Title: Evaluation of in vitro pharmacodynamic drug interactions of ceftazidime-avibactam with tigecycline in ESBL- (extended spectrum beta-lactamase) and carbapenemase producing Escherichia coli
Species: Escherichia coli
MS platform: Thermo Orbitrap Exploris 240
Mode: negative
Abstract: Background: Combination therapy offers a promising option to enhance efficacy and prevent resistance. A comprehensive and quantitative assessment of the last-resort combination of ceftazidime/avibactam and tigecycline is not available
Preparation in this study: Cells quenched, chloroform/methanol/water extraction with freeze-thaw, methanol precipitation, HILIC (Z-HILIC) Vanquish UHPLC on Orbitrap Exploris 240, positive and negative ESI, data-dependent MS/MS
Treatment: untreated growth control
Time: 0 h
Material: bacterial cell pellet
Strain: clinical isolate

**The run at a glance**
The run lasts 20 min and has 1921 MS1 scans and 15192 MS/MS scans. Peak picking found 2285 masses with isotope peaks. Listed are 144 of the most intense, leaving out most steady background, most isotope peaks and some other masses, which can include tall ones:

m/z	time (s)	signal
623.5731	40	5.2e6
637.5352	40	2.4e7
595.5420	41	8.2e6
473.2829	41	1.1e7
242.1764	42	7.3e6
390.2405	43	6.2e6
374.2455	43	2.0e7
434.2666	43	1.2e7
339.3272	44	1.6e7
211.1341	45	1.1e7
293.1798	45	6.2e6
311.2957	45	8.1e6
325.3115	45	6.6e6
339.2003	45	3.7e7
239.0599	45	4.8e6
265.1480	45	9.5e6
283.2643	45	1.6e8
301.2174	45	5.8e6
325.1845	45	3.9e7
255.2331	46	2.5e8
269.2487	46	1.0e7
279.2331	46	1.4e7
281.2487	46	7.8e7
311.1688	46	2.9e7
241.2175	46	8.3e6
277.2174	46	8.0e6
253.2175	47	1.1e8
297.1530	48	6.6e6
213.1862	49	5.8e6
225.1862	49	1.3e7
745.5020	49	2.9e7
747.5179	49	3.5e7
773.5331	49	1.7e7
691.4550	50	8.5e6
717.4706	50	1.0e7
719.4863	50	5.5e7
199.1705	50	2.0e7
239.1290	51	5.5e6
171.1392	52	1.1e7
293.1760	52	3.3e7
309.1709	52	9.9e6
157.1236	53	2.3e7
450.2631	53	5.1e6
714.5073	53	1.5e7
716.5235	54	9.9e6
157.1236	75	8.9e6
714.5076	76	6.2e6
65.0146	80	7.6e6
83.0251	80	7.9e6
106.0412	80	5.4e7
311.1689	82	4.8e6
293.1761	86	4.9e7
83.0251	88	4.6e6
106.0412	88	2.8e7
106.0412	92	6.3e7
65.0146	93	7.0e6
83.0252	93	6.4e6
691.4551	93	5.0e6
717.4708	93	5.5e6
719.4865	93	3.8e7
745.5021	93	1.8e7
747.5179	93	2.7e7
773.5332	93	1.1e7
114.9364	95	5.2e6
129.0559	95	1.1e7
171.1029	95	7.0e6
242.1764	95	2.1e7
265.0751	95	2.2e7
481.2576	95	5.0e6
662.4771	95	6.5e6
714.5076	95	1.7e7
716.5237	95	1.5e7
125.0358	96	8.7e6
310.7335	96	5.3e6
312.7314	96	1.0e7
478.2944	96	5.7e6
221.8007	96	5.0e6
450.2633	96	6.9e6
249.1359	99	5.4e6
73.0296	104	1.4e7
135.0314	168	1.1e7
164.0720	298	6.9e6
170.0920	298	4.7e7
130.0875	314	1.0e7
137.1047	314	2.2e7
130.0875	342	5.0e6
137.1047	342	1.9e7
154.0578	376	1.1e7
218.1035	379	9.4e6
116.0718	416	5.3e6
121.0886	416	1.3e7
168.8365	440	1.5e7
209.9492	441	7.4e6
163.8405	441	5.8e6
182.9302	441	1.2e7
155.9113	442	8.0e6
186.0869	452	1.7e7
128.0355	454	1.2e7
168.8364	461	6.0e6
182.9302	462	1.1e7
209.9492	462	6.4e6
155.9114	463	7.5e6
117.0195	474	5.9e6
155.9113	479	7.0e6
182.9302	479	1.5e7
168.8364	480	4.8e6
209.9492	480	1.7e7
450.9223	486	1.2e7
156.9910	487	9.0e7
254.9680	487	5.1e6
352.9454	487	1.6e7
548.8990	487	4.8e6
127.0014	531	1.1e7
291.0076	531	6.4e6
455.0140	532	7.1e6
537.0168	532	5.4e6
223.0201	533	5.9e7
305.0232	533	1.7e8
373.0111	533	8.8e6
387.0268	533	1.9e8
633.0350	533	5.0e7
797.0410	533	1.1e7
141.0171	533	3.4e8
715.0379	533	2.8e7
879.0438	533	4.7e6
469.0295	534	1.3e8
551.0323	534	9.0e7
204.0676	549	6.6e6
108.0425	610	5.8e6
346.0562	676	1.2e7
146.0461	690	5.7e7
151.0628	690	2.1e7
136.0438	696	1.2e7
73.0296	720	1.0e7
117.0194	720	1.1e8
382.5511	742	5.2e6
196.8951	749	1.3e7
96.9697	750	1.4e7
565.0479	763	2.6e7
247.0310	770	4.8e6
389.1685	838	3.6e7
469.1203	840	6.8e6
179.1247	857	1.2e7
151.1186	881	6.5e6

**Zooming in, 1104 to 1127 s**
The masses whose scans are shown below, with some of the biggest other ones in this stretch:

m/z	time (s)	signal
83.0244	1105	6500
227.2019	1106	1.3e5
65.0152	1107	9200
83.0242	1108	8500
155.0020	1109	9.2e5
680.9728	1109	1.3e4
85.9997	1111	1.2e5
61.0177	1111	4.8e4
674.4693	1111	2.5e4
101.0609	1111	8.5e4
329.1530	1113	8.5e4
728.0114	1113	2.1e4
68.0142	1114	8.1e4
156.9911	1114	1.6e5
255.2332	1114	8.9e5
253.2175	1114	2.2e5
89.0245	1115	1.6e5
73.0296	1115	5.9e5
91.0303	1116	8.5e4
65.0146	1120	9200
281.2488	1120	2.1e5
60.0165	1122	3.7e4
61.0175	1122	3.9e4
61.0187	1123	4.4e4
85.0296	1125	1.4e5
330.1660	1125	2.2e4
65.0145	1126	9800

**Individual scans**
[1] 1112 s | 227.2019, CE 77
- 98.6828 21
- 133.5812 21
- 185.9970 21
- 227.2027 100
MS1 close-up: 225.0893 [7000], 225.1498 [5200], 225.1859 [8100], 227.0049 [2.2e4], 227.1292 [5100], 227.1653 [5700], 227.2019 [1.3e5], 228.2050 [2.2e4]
Best ion formula, uncertain: C14H27O2-. This scan alone may not settle the call.

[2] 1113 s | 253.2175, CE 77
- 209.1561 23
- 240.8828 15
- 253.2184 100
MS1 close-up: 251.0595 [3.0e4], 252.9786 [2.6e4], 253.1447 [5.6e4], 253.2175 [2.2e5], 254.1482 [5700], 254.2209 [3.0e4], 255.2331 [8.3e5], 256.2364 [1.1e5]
Composition C16H29O2-; not identified further. This scan alone may not settle the call.

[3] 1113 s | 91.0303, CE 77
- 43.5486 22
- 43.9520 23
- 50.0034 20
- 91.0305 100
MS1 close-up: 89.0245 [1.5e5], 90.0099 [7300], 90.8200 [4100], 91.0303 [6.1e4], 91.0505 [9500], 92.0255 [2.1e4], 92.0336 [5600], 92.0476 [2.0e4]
Composition C5H3N2-; not identified further. This scan alone may not settle the call.

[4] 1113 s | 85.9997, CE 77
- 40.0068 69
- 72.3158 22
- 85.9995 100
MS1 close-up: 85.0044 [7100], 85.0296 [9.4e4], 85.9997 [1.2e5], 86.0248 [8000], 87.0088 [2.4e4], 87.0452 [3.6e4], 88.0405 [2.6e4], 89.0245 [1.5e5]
Composition CN3O2-; not identified further. This scan alone may not settle the call.

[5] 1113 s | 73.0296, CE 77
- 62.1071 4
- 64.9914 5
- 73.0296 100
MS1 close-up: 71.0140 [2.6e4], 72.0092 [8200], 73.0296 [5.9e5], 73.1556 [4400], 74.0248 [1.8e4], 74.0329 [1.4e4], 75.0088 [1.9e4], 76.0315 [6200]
Composition C3H5O2-; not identified further. This scan alone may not settle the call.

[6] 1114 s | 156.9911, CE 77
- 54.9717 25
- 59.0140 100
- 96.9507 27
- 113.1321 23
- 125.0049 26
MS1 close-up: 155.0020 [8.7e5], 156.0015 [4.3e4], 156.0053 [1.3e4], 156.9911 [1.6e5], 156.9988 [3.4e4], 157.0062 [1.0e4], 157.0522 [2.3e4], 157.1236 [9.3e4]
Losses from the precursor: H3PO4 to 59.0140. The spectrum may be mixed.

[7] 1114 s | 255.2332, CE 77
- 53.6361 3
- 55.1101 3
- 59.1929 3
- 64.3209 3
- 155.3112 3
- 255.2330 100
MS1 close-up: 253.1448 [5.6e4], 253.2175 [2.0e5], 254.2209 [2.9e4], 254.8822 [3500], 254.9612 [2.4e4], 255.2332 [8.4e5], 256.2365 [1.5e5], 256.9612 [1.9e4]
Composition C16H31O2-; not identified further. This scan alone may not settle the call.

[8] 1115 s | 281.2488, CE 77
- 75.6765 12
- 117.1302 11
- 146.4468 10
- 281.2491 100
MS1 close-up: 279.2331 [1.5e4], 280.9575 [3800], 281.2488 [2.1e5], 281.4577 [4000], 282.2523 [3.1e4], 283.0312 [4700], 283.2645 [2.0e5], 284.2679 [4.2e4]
Composition C18H33O2-; not identified further. This scan alone may not settle the call.

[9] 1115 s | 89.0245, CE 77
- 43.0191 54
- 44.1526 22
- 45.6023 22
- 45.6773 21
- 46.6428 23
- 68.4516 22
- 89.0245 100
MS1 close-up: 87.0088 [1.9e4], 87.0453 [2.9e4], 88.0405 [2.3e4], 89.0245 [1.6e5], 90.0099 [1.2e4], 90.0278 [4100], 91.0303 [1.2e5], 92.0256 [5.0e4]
Composition C3H5O3-; not identified further. This scan alone may not settle the call.

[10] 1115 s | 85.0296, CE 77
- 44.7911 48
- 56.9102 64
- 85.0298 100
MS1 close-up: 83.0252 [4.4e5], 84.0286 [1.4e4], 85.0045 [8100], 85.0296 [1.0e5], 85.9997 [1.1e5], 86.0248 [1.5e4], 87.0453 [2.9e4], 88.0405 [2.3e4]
Composition C4H5O2-; not identified further. This scan alone may not settle the call. Much of the strong signal is not assigned to this ion.

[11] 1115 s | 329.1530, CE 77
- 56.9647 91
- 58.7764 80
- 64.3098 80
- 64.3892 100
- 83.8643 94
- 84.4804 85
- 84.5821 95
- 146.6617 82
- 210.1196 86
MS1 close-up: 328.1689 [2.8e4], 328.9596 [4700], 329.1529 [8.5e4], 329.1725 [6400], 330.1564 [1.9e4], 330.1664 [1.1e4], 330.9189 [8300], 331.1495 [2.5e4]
Composition C17H26ClO4-; not identified further. Another ion of the same compound would help confirm this. Much of the strong signal is not assigned to this ion.

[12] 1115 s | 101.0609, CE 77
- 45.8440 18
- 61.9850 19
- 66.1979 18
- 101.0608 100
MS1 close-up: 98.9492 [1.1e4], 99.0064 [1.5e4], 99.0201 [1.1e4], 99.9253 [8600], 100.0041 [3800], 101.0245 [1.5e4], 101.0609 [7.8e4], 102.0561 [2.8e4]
Composition C5H9O2-; not identified further. This scan alone may not settle the call.

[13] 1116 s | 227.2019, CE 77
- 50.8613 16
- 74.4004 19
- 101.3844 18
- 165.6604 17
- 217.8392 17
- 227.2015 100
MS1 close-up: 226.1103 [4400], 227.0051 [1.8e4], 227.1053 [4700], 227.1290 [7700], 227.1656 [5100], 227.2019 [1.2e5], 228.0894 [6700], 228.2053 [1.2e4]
Composition C14H27O2-; not identified further. This scan alone may not settle the call.

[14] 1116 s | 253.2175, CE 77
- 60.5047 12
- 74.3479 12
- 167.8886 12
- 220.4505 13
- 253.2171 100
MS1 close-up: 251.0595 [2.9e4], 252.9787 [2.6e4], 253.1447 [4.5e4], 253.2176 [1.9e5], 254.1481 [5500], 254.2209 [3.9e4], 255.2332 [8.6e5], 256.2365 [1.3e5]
Composition C16H29O2-; not identified further. This scan alone may not settle the call.

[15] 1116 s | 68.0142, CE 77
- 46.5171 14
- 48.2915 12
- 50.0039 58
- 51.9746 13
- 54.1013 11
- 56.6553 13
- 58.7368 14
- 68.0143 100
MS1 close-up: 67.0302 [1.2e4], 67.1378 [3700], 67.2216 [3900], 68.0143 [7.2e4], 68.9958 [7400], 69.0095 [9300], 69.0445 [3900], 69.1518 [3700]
Ion C3H2NO-, likely [M-H]- of C3H3NO; structure open.

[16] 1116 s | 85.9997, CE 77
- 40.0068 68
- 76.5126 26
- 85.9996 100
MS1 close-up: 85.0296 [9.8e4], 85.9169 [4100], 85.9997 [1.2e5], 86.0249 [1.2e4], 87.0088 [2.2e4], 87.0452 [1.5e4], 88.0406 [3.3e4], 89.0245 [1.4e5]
Composition CN3O2-; not identified further. This scan alone may not settle the call.

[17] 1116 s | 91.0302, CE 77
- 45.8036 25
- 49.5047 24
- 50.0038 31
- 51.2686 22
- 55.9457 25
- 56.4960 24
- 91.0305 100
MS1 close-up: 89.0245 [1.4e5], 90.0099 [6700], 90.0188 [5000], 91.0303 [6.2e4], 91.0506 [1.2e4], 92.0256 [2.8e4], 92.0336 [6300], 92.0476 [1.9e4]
Composition C5H3N2-; not identified further. This scan alone may not settle the call.

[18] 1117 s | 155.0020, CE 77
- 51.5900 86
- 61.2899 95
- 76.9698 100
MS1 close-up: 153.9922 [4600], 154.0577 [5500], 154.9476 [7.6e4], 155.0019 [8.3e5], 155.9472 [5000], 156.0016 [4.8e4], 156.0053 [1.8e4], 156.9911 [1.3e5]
Composition C3H7O5S-; not identified further. This scan alone may not settle the call.

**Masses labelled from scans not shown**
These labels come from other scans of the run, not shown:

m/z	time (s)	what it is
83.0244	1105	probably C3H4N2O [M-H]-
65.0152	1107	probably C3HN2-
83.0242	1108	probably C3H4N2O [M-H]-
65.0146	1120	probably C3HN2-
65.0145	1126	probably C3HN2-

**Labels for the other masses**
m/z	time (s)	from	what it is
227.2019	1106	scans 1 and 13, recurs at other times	tentatively C14H27O2- (perhaps background, or a peak's tail)
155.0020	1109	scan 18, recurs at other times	probably C3H7O5S- (perhaps background, or a peak's tail)
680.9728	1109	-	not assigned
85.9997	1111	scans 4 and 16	probably CN3O2-
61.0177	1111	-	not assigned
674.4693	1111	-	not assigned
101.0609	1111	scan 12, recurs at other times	probably C5H9O2- (perhaps background, or a peak's tail)
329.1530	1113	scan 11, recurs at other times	probably C17H26ClO4- (the spectrum may be mixed) (perhaps background, or a peak's tail)
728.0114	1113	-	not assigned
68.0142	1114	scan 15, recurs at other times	probably C3H3NO [M-H]- (perhaps background, or a peak's tail)
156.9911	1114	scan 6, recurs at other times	not assigned (perhaps background, or a peak's tail)
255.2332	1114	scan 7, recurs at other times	probably C16H31O2- (perhaps background, or a peak's tail)
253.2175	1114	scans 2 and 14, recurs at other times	probably C16H29O2- (perhaps background, or a peak's tail)
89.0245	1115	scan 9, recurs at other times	probably C3H5O3- (perhaps background, or a peak's tail)
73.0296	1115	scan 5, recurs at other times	probably C3H5O2- (perhaps background, or a peak's tail)
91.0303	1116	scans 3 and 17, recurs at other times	probably C5H3N2- (perhaps background, or a peak's tail)
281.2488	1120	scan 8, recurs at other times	probably C18H33O2- (perhaps background, or a peak's tail)
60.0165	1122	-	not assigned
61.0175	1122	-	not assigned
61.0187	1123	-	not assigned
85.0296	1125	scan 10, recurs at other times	probably C4H5O2- (the spectrum may be mixed) (perhaps background, or a peak's tail)
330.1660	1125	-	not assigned